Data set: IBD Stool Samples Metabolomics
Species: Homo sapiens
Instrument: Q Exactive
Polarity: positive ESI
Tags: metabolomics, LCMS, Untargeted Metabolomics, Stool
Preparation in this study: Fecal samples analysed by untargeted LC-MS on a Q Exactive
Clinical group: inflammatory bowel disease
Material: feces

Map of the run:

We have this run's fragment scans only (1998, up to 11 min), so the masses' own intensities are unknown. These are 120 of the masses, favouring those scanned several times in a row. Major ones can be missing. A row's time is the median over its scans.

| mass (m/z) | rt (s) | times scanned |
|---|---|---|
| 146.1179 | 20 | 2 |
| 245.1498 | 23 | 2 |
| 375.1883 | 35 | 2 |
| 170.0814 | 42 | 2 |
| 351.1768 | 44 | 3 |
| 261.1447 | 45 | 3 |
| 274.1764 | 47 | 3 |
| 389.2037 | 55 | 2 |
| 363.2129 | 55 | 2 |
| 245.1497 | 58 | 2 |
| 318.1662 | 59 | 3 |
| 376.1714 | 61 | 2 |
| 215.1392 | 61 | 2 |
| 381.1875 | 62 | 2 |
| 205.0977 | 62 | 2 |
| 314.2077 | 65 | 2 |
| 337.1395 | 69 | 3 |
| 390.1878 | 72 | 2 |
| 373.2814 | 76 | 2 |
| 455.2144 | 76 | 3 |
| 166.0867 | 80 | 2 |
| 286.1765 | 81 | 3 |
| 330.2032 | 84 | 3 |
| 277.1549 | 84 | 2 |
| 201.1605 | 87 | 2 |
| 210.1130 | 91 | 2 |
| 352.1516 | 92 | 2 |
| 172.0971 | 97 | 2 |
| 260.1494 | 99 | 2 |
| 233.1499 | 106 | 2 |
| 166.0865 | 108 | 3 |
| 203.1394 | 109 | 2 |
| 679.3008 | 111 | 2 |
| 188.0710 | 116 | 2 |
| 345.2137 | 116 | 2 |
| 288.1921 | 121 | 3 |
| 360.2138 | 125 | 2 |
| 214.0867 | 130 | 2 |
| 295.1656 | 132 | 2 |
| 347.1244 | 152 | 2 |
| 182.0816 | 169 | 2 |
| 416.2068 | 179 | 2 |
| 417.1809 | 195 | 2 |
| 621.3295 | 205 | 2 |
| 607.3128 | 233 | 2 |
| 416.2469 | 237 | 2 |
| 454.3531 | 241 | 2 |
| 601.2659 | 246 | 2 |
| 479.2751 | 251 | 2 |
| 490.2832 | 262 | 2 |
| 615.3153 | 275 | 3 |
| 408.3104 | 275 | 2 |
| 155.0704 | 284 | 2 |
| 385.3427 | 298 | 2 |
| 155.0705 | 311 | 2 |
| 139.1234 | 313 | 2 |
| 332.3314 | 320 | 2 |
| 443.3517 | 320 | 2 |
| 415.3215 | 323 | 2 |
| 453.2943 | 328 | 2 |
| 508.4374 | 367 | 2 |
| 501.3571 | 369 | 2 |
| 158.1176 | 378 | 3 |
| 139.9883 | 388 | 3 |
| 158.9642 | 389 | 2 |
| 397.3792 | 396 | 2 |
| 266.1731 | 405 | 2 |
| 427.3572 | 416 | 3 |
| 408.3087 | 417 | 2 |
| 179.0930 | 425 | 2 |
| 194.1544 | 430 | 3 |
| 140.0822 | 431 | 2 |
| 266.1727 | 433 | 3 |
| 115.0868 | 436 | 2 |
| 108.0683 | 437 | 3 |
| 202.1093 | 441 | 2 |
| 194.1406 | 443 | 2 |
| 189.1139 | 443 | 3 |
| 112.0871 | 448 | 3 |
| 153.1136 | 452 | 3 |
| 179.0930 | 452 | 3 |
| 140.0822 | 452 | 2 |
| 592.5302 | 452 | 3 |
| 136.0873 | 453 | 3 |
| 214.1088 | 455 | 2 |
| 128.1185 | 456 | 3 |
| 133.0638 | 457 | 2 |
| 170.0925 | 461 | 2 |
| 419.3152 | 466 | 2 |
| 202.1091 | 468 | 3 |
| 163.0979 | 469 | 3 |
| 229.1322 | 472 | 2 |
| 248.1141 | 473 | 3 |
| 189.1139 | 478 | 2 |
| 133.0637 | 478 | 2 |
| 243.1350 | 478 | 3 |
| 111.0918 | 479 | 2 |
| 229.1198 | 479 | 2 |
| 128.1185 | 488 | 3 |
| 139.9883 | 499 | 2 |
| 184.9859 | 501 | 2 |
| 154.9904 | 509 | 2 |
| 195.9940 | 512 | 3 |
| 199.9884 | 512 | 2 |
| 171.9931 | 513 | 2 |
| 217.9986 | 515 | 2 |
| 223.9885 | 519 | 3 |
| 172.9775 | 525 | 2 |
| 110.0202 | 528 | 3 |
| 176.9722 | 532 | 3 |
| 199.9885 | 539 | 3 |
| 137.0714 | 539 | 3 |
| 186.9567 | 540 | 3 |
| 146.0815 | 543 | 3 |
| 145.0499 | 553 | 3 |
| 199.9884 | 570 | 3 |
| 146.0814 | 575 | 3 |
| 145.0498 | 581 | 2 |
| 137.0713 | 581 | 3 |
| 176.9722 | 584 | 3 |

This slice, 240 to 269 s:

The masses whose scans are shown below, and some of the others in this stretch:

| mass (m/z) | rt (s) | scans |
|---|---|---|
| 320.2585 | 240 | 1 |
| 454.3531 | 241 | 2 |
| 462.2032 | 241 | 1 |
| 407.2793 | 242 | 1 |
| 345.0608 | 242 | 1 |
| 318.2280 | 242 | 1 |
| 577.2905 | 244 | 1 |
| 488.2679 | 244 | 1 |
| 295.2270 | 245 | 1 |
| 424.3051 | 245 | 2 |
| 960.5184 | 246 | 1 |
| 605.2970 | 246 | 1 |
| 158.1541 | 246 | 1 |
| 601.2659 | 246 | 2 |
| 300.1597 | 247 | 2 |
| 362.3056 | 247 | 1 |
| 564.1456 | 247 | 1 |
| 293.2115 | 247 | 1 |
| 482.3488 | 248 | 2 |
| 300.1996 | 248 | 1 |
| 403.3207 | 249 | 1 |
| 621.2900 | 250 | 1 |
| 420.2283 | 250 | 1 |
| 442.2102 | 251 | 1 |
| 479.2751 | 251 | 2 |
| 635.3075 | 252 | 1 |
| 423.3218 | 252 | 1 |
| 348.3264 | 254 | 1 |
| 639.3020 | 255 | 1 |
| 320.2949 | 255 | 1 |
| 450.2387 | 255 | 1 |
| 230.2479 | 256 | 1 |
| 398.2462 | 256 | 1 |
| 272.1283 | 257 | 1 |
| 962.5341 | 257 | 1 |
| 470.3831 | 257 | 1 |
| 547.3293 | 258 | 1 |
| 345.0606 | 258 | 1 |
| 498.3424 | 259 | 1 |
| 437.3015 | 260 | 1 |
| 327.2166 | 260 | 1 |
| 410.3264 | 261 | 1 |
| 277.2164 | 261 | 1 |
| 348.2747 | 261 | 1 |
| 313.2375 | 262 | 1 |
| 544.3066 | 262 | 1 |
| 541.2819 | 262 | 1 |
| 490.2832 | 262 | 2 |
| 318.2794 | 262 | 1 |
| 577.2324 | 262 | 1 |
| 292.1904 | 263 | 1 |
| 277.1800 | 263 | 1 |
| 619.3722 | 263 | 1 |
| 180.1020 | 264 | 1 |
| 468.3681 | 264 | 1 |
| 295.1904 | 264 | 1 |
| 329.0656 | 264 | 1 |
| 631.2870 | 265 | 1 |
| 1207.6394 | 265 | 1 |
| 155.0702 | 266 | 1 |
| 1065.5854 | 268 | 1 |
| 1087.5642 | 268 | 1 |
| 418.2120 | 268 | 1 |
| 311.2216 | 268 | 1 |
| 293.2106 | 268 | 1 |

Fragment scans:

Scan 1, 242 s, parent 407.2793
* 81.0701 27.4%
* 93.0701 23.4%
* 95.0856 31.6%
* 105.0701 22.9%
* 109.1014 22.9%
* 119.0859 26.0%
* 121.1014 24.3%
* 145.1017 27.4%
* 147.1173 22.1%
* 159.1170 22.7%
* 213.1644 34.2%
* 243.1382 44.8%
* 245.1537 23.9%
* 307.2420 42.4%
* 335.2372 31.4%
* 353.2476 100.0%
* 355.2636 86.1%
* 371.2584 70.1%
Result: Tentatively 3-alpha-7-beta-12-keto, CC(CCC(=O)O)C1CCC2C3C(O)CC4CC(O)CCC4(C)C3CC(=O)C12C or a related isomer (C24H38O5, [M+H]+). Likely class: Steroids and steroid derivatives.
Assigned peaks:
- 81.0701 C6H9+
- 93.0701 C7H9+
- 95.0856 C7H11+
- 105.0701 C8H9+
- 109.1014 C8H13+
- 119.0859 C9H11+
- 121.1014 C9H13+
- 145.1017 C11H13+
- 147.1173 C11H15+
- 159.1170 C12H15+
- 213.1644 C16H21+ (C8H18O5 lost)
- 245.1537 C16H21O2+ (C8H18O3 lost)
- 307.2420 C23H31+
- 335.2372 C24H31O+
- 353.2476 C24H33O2+ (3 H2O lost)
- 371.2584 C24H35O3+ (2 H2O lost)
Ranked candidates for C24H38O5 [M+H]+:
- 3-alpha-7-beta-12-keto, CC(CCC(=O)O)C1CCC2C3C(O)CC4CC(O)CCC4(C)C3CC(=O)C12C: 0.20
- CC(CCC(=O)O)C1CCC2C3C(=O)CC4CC(O)CCC4(C)C3C(O)CC12C: 0.06
- 3alpha,12beta-Dihydroxy-11-oxo-5beta-cholan-24-oic Acid, CC(CCC(=O)O)C1CCC2C3CCC4CC(O)CCC4(C)C3C(=O)C(O)C12C: 0.04
- other: 0.70

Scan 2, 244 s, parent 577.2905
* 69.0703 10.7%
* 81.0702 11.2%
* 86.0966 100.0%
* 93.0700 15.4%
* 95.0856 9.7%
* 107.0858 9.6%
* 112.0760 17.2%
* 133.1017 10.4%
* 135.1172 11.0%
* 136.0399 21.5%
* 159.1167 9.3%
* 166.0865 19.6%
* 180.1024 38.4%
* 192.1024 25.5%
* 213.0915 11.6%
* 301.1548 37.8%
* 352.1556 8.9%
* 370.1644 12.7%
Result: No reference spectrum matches. Tentative formulas, best first: C33H41N2O7+ 0.18. Fragments with one fitting formula: 159.1167 C12H15+, 135.1172 C10H15+, 133.1017 C10H13+, 112.0760 C6H10NO+, 107.0858 C8H11+, 95.0856 C7H11+, 93.0700 C7H9+, 86.0966 C5H12N+, 81.0702 C6H9+, 69.0703 C5H9+.

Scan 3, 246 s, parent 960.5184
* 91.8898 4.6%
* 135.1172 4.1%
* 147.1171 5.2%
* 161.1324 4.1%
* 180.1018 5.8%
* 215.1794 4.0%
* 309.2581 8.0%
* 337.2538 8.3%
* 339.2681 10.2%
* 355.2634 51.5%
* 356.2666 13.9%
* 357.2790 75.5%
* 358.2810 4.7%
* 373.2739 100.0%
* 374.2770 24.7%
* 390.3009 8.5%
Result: Tentative composition C47H78NO19+.
Assigned peaks:
- 135.1172 C10H15+
- 147.1171 C11H15+
- 161.1324 C12H17+
- 180.1018 C10H14NO2+
- 215.1794 C16H23+
- 309.2581 C23H33+
- 337.2538 C24H33O+
- 339.2681 C24H35O+
- 355.2634 C24H35O2+
- 357.2790 C24H37O2+
- 373.2739 C24H37O3+
- 390.3009 C24H40NO3+

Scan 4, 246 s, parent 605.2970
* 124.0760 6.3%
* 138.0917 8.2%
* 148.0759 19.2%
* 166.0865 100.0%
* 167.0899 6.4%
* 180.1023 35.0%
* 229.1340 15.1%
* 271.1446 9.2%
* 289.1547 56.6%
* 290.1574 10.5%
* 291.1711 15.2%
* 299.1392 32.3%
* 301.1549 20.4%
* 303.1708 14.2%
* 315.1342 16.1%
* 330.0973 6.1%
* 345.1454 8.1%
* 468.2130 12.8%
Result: Composition C33H41N4O7+; not identified further.
Assigned peaks:
- 124.0760 C7H10NO+
- 138.0917 C8H12NO+
- 148.0759 C9H10NO+
- 166.0865 C9H12NO2+
- 180.1023 C10H14NO2+
- 229.1340 C14H17N2O+
- 271.1446 C16H19N2O2+
- 289.1547 C16H21N2O3+
- 291.1711 C16H23N2O3+
- 299.1392 C17H19N2O3+
- 301.1549 C17H21N2O3+
- 303.1708 C17H23N2O3+
- 315.1342 C17H19N2O4+
- 330.0973 C17H16NO6+
- 345.1454 C18H21N2O5+
- 468.2130 C25H30N3O6+ (C8H11NO lost)

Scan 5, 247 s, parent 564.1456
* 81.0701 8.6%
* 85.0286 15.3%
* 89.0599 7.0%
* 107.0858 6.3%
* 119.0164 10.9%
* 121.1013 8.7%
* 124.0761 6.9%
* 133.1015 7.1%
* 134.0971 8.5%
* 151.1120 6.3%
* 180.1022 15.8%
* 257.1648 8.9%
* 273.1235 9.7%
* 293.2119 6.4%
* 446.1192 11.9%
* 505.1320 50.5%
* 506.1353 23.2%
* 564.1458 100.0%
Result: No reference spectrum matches. No formula scored well. Fragments with one fitting formula: 151.1120 C10H15O+, 134.0971 C9H12N+, 133.1015 C10H13+, 124.0761 C7H10NO+, 121.1013 C9H13+, 107.0858 C8H11+, 89.0599 C4H9O2+, 85.0286 C4H5O2+, 81.0701 C6H9+.

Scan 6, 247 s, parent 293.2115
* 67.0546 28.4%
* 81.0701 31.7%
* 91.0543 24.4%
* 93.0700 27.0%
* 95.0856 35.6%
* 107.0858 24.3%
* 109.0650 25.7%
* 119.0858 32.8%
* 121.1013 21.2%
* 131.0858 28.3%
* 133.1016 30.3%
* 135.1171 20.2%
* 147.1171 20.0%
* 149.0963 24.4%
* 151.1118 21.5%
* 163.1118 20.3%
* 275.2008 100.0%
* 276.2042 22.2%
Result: Composition C18H29O3+; not identified further.
Assigned peaks:
- 67.0546 C5H7+
- 81.0701 C6H9+
- 91.0543 C7H7+
- 93.0700 C7H9+
- 95.0856 C7H11+ (C11H18O3 lost)
- 107.0858 C8H11+ (C10H18O3 lost)
- 109.0650 C7H9O+ (C11H20O2 lost)
- 119.0858 C9H11+ (C9H18O3 lost)
- 121.1013 C9H13+ (C9H16O3 lost)
- 131.0858 C10H11+ (C8H18O3 lost)
- 133.1016 C10H13+ (C8H16O3 lost)
- 135.1171 C10H15+ (C8H14O3 lost)
- 147.1171 C11H15+ (C7H14O3 lost)
- 149.0963 C10H13O+ (C8H16O2 lost)
- 151.1118 C10H15O+ (C8H14O2 lost)
- 163.1118 C11H15O+ (C7H14O2 lost)
- 275.2008 C18H27O2+ (H2O lost)

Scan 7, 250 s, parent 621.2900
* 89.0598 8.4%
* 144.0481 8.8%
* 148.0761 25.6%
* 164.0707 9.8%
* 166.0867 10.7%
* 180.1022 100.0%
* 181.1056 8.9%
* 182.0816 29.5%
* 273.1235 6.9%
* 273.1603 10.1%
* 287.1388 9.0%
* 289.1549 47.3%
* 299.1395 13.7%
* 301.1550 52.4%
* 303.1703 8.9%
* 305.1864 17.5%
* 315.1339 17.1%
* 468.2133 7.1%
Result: Tentative composition C33H41N4O8+. A better scan would help confirm this.
Assigned peaks:
- 148.0761 C9H10NO+
- 164.0707 C9H10NO2+
- 166.0867 C9H12NO2+
- 180.1022 C10H14NO2+
- 182.0816 C9H12NO3+
- 273.1235 C15H17N2O3+
- 273.1603 C16H21N2O2+
- 287.1388 C16H19N2O3+
- 289.1549 C16H21N2O3+
- 299.1395 C17H19N2O3+
- 301.1550 C17H21N2O3+
- 303.1703 C17H23N2O3+
- 305.1864 C17H25N2O3+
- 315.1339 C17H19N2O4+
- 468.2133 C25H30N3O6+ (C8H11NO2 lost)

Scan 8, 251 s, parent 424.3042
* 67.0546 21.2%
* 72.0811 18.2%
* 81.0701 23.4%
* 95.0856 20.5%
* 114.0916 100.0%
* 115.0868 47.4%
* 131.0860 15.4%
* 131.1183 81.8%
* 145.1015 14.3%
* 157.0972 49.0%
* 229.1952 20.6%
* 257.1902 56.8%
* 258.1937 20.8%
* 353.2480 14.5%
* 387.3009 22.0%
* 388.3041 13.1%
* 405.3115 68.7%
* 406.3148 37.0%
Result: Comes out with scan 1, and the two masses fit one molecule, C24H38O5, as [M+H]+ there and [M+NH4]+ here. So this ion is probably C24H42NO5+.

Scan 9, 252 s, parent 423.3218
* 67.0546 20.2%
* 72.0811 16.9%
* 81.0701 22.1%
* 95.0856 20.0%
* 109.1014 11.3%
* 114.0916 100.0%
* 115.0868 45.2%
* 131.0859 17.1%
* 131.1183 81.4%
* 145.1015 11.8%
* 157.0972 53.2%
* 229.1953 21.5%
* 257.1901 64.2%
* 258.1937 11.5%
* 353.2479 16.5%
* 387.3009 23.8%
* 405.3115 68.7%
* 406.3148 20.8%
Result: Likely formula C24H42N2O4 ([M+H]+, ion C24H43N2O4+).
Assigned peaks:
- 67.0546 C5H7+
- 72.0811 C4H10N+
- 81.0701 C6H9+
- 95.0856 C7H11+
- 109.1014 C8H13+
- 114.0916 C6H12NO+
- 115.0868 C5H11N2O+
- 131.0859 C10H11+
- 131.1183 C6H15N2O+
- 145.1015 C11H13+
- 157.0972 C7H13N2O2+
- 229.1953 C17H25+ (C7H18N2O4 lost)
- 387.3009 C24H39N2O2+ (2 H2O lost)
- 405.3115 C24H41N2O3+ (H2O lost)

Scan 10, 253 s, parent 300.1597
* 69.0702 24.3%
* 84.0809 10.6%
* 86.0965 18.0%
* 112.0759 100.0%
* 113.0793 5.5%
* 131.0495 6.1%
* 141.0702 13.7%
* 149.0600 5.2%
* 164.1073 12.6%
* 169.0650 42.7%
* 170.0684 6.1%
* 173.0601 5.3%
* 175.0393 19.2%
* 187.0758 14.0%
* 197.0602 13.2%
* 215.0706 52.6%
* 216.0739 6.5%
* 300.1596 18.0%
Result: Likely formula C18H21NO3 ([M+H]+, ion C18H22NO3+).
Assigned peaks:
- 69.0702 C5H9+
- 84.0809 C5H10N+
- 86.0965 C5H12N+
- 112.0759 C6H10NO+ (C12H12O2 lost)
- 131.0495 C9H7O+ (C9H15NO2 lost)
- 141.0702 C11H9+ (C7H13NO3 lost)
- 149.0600 C9H9O2+ (C9H13NO lost)
- 164.1073 C10H14NO+ (C8H8O2 lost)
- 169.0650 C12H9O+ (C6H13NO2 lost)
- 173.0601 C11H9O2+ (C7H13NO lost)
- 175.0393 C10H7O3+ (C8H15N lost)
- 187.0758 C12H11O2+ (C6H11NO lost)
- 197.0602 C13H9O2+ (C5H13NO lost)
- 215.0706 C13H11O3+ (C5H11N lost)
- 300.1596 C18H22NO3+ precursor
Ranked candidates for C18H21NO3 [M+H]+:
- O=C(C=CC=CC=Cc1ccc(O)c(O)c1)N1CCCCC1: 0.45
- O=C(CC=CC=Cc1ccc2c(c1)OCO2)N1CCCCC1: 0.09
- other: 0.46

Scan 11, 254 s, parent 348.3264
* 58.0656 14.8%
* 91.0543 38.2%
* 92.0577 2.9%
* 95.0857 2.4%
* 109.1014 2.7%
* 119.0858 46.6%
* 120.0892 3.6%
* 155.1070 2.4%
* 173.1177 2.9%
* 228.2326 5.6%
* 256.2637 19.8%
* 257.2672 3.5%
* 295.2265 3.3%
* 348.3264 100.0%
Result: Composition C23H42NO+; not identified further.
Assigned peaks:
- 58.0656 C3H8N+
- 91.0543 C7H7+
- 95.0857 C7H11+
- 109.1014 C8H13+
- 119.0858 C9H11+
- 228.2326 C14H30NO+ (C9H12 lost)
- 256.2637 C16H34NO+ (C7H8 lost)
- 348.3264 C23H42NO+ precursor

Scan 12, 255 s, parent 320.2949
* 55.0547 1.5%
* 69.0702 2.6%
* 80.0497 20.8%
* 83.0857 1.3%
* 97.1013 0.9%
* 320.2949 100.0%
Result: Likely formula C21H38NO ([M]+, ion C21H38NO+).
Assigned peaks:
- 55.0547 C4H7+
- 69.0702 C5H9+
- 80.0497 C5H6N+
- 83.0857 C6H11+
- 97.1013 C7H13+
- 320.2949 C21H38NO+ precursor
Ranked candidates for C21H38NO [M]+:
- 16-pyridin-1-ium-1-ylhexadecan-1-ol, OCCCCCCCCCCCCCCCC[n+]1ccccc1: 0.16
- other: 0.84

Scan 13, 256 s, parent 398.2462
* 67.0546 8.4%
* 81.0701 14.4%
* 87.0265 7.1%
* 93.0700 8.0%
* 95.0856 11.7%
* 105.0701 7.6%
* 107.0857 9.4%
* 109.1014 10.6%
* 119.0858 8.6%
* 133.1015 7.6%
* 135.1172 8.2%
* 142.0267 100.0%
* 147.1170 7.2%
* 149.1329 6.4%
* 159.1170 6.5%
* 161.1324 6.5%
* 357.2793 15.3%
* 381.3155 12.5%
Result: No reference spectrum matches. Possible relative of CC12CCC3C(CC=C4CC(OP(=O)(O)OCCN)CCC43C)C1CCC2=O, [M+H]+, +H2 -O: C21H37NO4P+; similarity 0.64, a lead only. Tentative formulas, best first: C21H37NO4P+ 0.46. Fragments with one fitting formula: 161.1324 C12H17+, 159.1170 C12H15+, 149.1329 C11H17+, 147.1170 C11H15+, 135.1172 C10H15+, 133.1015 C10H13+, 119.0858 C9H11+, 109.1014 C8H13+, 107.0857 C8H11+, 105.0701 C8H9+, 95.0856 C7H11+, 93.0700 C7H9+, 81.0701 C6H9+, 67.0546 C5H7+.

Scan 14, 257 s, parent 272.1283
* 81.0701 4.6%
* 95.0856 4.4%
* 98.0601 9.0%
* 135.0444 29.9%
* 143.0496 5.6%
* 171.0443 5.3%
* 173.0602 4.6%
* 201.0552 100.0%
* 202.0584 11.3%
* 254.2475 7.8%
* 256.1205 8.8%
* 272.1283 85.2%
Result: C16H17NO3, [M+H]+: Piperyline or an isomer (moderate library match). O=C(C=CC=Cc1ccc2c(c1)OCO2)N1CCCC1.
Assigned peaks:
- 98.0601 C5H8NO+ (C11H10O2 lost)
- 135.0444 C8H7O2+ (C8H11NO lost)
- 143.0496 C10H7O+ (C6H11NO2 lost)
- 171.0443 C11H7O2+ (C5H11NO lost)
- 173.0602 C11H9O2+ (C5H9NO lost)
- 201.0552 C12H9O3+ (C4H9N lost)
- 272.1283 C16H18NO3+ precursor

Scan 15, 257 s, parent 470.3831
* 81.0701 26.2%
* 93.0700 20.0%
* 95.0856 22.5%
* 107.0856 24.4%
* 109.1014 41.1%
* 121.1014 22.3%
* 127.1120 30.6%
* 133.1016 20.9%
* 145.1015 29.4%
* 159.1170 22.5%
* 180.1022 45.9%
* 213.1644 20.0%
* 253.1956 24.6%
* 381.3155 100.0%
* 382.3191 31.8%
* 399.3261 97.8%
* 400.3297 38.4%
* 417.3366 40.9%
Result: Composition C27H52NO5+; not identified further.
Assigned peaks:
- 81.0701 C6H9+
- 93.0700 C7H9+
- 95.0856 C7H11+
- 107.0856 C8H11+
- 109.1014 C8H13+
- 121.1014 C9H13+
- 127.1120 C8H15O+
- 133.1016 C10H13+
- 145.1015 C11H13+
- 159.1170 C12H15+
- 180.1022 C10H14NO2+
- 213.1644 C16H21+
- 253.1956 C19H25+
- 381.3155 C27H41O+
- 399.3261 C27H43O2+
- 417.3366 C27H45O3+ (2 H2O + NH3 lost)

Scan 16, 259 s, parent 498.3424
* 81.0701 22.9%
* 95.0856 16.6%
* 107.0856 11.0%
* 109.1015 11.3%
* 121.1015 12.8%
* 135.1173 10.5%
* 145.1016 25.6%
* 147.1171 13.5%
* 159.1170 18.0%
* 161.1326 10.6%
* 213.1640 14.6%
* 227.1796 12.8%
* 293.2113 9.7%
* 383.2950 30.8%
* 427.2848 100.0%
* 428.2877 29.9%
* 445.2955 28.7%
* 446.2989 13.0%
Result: Likely formula C27H44O7 ([M+NH4]+, ion C27H48NO7+). Likely class: Steroids and steroid derivatives.
Assigned peaks:
- 81.0701 C6H9+
- 95.0856 C7H11+
- 107.0856 C8H11+
- 109.1015 C8H13+
- 121.1015 C9H13+
- 135.1173 C10H15+
- 145.1016 C11H13+
- 147.1171 C11H15+
- 159.1170 C12H15+
- 161.1326 C12H17+
- 213.1640 C16H21+
- 227.1796 C17H23+
- 293.2113 C18H29O3+
- 383.2950 C26H39O2+
- 427.2848 C27H39O4+
- 445.2955 C27H41O5+ (2 H2O + NH3 lost)
Ranked candidates for C27H44O7 [M+NH4]+:
- CC(CCCC(C(=O)O)C(=O)O)C1CCC2C3C(O)CC4CC(O)CCC4(C)C3CC(O)C12C (in silico): 0.13
- other: 0.87

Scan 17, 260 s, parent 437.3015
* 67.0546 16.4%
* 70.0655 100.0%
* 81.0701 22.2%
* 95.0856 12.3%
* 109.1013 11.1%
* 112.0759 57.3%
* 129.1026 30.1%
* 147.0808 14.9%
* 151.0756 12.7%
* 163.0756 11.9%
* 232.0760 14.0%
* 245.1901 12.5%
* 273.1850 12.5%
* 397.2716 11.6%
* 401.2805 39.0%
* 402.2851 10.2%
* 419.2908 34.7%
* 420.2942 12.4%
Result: Tentative composition C24H41N2O5+.
Assigned peaks:
- 67.0546 C5H7+
- 70.0655 C4H8N+
- 81.0701 C6H9+
- 95.0856 C7H11+
- 109.1013 C8H13+
- 112.0759 C6H10NO+
- 129.1026 C6H13N2O+
- 147.0808 C10H11O+
- 151.0756 C9H11O2+
- 163.0756 C10H11O2+
- 245.1901 C17H25O+ (C7H16N2O4 lost)
- 273.1850 C18H25O2+ (C6H16N2O3 lost)
- 397.2716 C21H37N2O5+ (C3H4 lost)
- 401.2805 C24H37N2O3+ (2 H2O lost)
- 419.2908 C24H39N2O4+ (H2O lost)

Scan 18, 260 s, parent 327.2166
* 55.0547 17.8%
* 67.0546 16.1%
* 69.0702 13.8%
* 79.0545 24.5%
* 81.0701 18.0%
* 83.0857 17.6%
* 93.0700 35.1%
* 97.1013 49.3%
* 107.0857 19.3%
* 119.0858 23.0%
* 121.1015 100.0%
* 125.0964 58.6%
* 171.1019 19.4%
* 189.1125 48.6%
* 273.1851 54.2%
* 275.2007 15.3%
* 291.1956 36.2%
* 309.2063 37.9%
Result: Tentative composition C18H31O5+. A better scan would help confirm this.
Assigned peaks:
- 55.0547 C4H7+
- 67.0546 C5H7+
- 69.0702 C5H9+
- 79.0545 C6H7+
- 81.0701 C6H9+
- 83.0857 C6H11+
- 93.0700 C7H9+
- 97.1013 C7H13+
- 107.0857 C8H11+
- 119.0858 C9H11+
- 121.1015 C9H13+
- 125.0964 C8H13O+
- 171.1019 C9H15O3+ (C9H16O2 lost)
- 189.1125 C9H17O4+ (C9H14O lost)
- 273.1851 C18H25O2+ (3 H2O lost)
- 291.1956 C18H27O3+ (2 H2O lost)
- 309.2063 C18H29O4+ (H2O lost)

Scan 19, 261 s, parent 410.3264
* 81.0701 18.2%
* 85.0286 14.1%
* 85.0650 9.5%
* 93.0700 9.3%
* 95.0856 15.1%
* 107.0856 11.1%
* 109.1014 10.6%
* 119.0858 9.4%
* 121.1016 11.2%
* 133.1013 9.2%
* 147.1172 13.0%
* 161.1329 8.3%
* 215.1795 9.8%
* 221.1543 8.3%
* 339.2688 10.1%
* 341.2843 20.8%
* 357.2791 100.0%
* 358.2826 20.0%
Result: Level 3: C24H40O4 | [M+NH4]+ | ChenoDeoxyCholic acid or isomer | CC(CCC(=O)O)C1CCC2C3C(O)CC4CC(O)CCC4(C)C3CCC12C The isomer Deoxycholic acid (CC(CCC(=O)O)C1CCC2C3CCC4CC(O)CCC4(C)C3CC(O)C12C) fits about as well.
Assigned peaks:
- 81.0701 C6H9+
- 93.0700 C7H9+
- 95.0856 C7H11+
- 107.0856 C8H11+
- 109.1014 C8H13+
- 119.0858 C9H11+
- 121.1016 C9H13+
- 133.1013 C10H13+
- 147.1172 C11H15+
- 161.1329 C12H17+
- 215.1795 C16H23+
- 221.1543 C14H21O2+ (C10H23NO2 lost)
- 339.2688 C24H35O+
- 357.2791 C24H37O2+ (2 H2O + NH3 lost)

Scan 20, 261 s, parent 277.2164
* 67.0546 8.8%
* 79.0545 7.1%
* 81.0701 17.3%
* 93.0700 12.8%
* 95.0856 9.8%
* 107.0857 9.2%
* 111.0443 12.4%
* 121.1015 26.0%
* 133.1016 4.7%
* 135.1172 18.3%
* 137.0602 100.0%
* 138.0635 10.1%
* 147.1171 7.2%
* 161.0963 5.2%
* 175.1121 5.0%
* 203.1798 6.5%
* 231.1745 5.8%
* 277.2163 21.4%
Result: Composition C18H29O2+; not identified further.
Assigned peaks:
- 67.0546 C5H7+
- 79.0545 C6H7+ (C12H22O2 lost)
- 81.0701 C6H9+ (C12H20O2 lost)
- 93.0700 C7H9+ (C11H20O2 lost)
- 95.0856 C7H11+ (C11H18O2 lost)
- 107.0857 C8H11+ (C10H18O2 lost)
- 111.0443 C6H7O2+ (C12H22 lost)
- 121.1015 C9H13+ (C9H16O2 lost)
- 133.1016 C10H13+ (C8H16O2 lost)
- 135.1172 C10H15+ (C8H14O2 lost)
- 137.0602 C8H9O2+ (C10H20 lost)
- 147.1171 C11H15+ (C7H14O2 lost)
- 161.0963 C11H13O+ (C7H16O lost)
- 175.1121 C12H15O+ (C6H14O lost)
- 203.1798 C15H23+ (C3H6O2 lost)
- 231.1745 C16H23O+ (C2H6O lost)
- 277.2163 C18H29O2+ precursor

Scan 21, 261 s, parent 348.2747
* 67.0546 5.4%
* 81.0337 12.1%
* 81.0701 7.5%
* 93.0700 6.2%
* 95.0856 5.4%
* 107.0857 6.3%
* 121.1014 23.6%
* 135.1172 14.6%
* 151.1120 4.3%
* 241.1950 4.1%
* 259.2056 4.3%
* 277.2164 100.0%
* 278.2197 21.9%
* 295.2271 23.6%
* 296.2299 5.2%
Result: Likely formula C18H34O5 ([M+NH4]+, ion C18H38NO5+).
Assigned peaks:
- 67.0546 C5H7+
- 81.0337 C5H5O+
- 81.0701 C6H9+
- 93.0700 C7H9+
- 95.0856 C7H11+
- 107.0857 C8H11+
- 121.1014 C9H13+
- 135.1172 C10H15+
- 151.1120 C10H15O+
- 259.2056 C18H27O+
- 277.2164 C18H29O2+
- 295.2271 C18H31O3+ (2 H2O + NH3 lost)

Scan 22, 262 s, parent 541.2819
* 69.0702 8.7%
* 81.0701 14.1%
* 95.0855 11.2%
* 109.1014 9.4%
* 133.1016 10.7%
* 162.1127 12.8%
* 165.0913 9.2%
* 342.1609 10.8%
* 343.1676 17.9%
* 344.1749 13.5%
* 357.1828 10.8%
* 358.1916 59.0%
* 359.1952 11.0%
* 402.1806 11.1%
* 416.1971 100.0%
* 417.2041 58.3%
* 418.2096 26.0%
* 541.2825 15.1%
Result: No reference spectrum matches. No formula scored well. Fragments with one fitting formula: 162.1127 C7H16NO3+, 133.1016 C10H13+, 109.1014 C8H13+, 95.0855 C7H11+, 81.0701 C6H9+, 69.0702 C5H9+.

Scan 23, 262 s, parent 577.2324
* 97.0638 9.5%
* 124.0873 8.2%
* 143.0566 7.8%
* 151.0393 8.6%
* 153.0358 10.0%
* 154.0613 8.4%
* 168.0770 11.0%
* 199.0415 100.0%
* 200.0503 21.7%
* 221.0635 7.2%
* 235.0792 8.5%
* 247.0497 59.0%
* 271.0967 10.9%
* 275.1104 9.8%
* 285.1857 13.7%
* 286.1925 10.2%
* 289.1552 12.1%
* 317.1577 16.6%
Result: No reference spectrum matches. No formula scored well. Fragments with one fitting formula: 168.0770 C7H10N3O2+, 154.0613 C6H8N3O2+, 124.0873 C6H10N3+.

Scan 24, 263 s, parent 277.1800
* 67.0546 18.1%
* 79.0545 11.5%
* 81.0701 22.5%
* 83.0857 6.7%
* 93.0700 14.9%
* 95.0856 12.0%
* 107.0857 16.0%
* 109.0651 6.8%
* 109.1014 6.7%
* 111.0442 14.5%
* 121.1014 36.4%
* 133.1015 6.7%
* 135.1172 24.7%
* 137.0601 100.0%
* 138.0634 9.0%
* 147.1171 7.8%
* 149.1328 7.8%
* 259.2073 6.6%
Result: Composition C17H25O3+; not identified further.
Assigned peaks:
- 67.0546 C5H7+
- 79.0545 C6H7+ (C11H18O3 lost)
- 81.0701 C6H9+ (C11H16O3 lost)
- 83.0857 C6H11+ (C11H14O3 lost)
- 93.0700 C7H9+ (C10H16O3 lost)
- 95.0856 C7H11+ (C10H14O3 lost)
- 107.0857 C8H11+ (C9H14O3 lost)
- 109.0651 C7H9O+ (C10H16O2 lost)
- 109.1014 C8H13+ (C9H12O3 lost)
- 111.0442 C6H7O2+ (C11H18O lost)
- 121.1014 C9H13+ (C8H12O3 lost)
- 133.1015 C10H13+ (C7H12O3 lost)
- 135.1172 C10H15+ (C7H10O3 lost)
- 137.0601 C8H9O2+ (C9H16O lost)
- 147.1171 C11H15+ (C6H10O3 lost)
- 149.1328 C11H17+ (C6H8O3 lost)

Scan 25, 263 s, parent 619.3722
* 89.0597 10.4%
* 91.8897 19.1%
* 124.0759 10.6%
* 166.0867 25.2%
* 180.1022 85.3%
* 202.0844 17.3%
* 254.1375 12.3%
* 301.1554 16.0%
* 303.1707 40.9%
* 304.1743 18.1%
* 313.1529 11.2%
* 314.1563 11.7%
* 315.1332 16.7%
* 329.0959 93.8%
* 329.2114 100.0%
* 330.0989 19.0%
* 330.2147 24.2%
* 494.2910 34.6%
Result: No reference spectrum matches. No formula scored well. Fragments with one fitting formula: 166.0867 C9H12NO2+, 124.0759 C7H10NO+, 89.0597 C4H9O2+.

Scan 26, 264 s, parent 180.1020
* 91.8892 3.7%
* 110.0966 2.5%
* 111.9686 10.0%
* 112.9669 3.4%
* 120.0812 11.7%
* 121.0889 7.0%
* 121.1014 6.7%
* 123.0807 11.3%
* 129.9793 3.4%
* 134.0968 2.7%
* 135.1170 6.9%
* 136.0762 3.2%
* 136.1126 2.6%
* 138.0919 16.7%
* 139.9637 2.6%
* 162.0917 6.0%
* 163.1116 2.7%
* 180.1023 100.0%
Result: Composition C10H14NO2+; not identified further.
Assigned peaks:
- 110.0966 C7H12N+ (C3H2O2 lost)
- 120.0812 C8H10N+ (C2H4O2 lost)
- 121.0889 C8H11N+•
- 121.1014 C9H13+ (CHNO2 lost)
- 123.0807 C8H11O+ (C2H3NO lost)
- 134.0968 C9H12N+ (CH2O2 lost)
- 136.0762 C8H10NO+ (C2H4O lost)
- 136.1126 C9H14N+ (CO2 lost)
- 138.0919 C8H12NO+ (C2H2O lost)
- 162.0917 C10H12NO+ (H2O lost)
- 180.1023 C10H14NO2+ precursor

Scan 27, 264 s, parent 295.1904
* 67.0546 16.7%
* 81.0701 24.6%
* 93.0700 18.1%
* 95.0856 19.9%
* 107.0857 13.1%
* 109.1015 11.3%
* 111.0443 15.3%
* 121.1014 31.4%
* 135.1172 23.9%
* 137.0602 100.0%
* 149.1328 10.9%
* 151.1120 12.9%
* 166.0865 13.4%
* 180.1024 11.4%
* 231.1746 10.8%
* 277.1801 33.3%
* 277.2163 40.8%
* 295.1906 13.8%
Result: Composition C17H27O4+; not identified further. Possibly formed in the source.
Assigned peaks:
- 67.0546 C5H7+
- 81.0701 C6H9+
- 93.0700 C7H9+
- 95.0856 C7H11+
- 107.0857 C8H11+ (C9H16O4 lost)
- 109.1015 C8H13+ (C9H14O4 lost)
- 111.0443 C6H7O2+ (C11H20O2 lost)
- 121.1014 C9H13+ (C8H14O4 lost)
- 135.1172 C10H15+ (C7H12O4 lost)
- 137.0602 C8H9O2+ (C9H18O2 lost)
- 149.1328 C11H17+ (C6H10O4 lost)
- 151.1120 C10H15O+ (C7H12O3 lost)
- 231.1746 C16H23O+ (CH2O2 + H2O lost)
- 277.1801 C17H25O3+ (H2O lost)
- 295.1906 C17H27O4+ precursor

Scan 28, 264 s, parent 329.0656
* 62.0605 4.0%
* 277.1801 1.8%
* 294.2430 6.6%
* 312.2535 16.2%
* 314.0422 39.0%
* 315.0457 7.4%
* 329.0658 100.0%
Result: Composition C17H13O7+; not identified further.
Assigned peaks:
- 314.0422 C16H10O7+•
- 329.0658 C17H13O7+ precursor

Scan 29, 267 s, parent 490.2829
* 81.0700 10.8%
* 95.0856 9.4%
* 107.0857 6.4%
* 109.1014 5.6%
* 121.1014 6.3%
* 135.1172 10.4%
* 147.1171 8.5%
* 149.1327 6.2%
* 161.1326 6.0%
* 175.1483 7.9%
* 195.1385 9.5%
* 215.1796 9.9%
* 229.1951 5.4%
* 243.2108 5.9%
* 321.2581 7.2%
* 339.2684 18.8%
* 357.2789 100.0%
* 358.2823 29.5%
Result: Composition C24H44NO7S+; not identified further.

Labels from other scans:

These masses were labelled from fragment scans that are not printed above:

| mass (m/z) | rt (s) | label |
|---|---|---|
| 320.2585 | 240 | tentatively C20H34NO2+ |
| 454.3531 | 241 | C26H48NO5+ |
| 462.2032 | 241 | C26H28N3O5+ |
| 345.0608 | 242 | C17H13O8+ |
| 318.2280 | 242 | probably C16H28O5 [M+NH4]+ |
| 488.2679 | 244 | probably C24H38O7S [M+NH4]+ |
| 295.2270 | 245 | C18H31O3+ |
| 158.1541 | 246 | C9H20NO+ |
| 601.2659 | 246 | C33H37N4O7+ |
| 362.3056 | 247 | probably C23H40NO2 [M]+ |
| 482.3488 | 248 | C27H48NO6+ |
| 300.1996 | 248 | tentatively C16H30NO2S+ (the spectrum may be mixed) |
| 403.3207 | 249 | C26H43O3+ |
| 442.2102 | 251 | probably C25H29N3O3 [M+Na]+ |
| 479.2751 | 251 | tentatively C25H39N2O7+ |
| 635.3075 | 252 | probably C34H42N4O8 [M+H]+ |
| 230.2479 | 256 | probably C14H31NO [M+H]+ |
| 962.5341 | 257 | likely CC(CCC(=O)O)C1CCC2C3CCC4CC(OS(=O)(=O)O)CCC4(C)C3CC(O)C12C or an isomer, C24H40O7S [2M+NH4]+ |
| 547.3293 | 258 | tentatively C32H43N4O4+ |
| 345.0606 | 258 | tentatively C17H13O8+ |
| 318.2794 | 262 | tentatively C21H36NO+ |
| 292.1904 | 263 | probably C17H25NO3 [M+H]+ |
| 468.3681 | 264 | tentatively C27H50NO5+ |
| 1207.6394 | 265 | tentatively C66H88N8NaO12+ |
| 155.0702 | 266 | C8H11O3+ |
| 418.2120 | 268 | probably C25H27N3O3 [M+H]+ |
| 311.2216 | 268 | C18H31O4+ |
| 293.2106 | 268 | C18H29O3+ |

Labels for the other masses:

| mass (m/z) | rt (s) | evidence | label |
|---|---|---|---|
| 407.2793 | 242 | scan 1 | tentatively 3-alpha-7-beta-12-keto or an isomer, C24H38O5 [M+H]+ |
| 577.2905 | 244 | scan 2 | no label |
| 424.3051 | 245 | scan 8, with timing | probably [M+NH4]+ of the molecule that gives 407.2793 (tentatively 3-alpha-7-beta-12-keto or an isomer) |
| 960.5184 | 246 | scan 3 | tentatively C47H78NO19+ |
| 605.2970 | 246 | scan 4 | C33H41N4O7+ |
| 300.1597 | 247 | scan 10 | probably C18H21NO3 [M+H]+ |
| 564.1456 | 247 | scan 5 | no label |
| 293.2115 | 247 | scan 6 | C18H29O3+ |
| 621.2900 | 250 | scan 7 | tentatively C33H41N4O8+ |
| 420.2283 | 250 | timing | probably [M+H]+ of the molecule that gives 442.2102 (C25H29N3O3) |
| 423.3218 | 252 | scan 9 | probably C24H42N2O4 [M+H]+ |
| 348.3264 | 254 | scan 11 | C23H42NO+ |
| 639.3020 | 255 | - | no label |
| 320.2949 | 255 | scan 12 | probably C21H38NO [M]+ |
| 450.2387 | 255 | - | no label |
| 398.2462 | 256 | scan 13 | no label |
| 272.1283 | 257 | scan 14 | tentatively Piperyline or an isomer, C16H17NO3 [M+H]+ |
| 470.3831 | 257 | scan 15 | C27H52NO5+ |
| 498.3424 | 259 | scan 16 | probably C27H44O7 [M+NH4]+ |
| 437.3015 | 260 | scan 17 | tentatively C24H41N2O5+ |
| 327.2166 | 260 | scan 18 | tentatively C18H31O5+ |
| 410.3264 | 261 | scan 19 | tentatively ChenoDeoxyCholic acid or an isomer, C24H40O4 [M+NH4]+ |
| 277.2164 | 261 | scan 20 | C18H29O2+ |
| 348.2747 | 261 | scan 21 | probably C18H34O5 [M+NH4]+ |
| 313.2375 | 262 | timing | probably [M+H-H2O]+ of the molecule that gives 348.2747 (C18H34O5) |
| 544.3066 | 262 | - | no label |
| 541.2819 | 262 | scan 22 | no label |
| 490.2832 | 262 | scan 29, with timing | probably [M+NH4]+ of the molecule that gives 962.5341 (C24H40O7S) |
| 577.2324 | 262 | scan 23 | no label |
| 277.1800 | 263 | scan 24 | C17H25O3+ |
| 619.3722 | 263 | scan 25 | no label |
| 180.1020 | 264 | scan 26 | C10H14NO2+ |
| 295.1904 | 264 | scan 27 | C17H27O4+ |
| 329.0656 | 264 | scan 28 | C17H13O7+ |
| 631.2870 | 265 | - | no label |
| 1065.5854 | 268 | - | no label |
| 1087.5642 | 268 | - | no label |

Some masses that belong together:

- At 242 s, 2 masses probably come from one molecule, tentatively 3-alpha-7-beta-12-keto or an isomer (C24H38O5): 407.2793 [M+H]+ and 424.3051 [M+NH4]+.
- At 251 s, 2 masses probably come from one molecule, C25H29N3O3: 442.2102 [M+Na]+ and 420.2283 [M+H]+.
- At 257 s, 2 masses probably come from one molecule, likely CC(CCC(=O)O)C1CCC2C3CCC4CC(OS(=O)(=O)O)CCC4(C)C3CC(O)C12C or an isomer (C24H40O7S): 962.5341 [2M+NH4]+ and 490.2832 [M+NH4]+.
- At 261 s, 2 masses probably come from one molecule, C18H34O5: 348.2747 [M+NH4]+ and 313.2375 [M+H-H2O]+.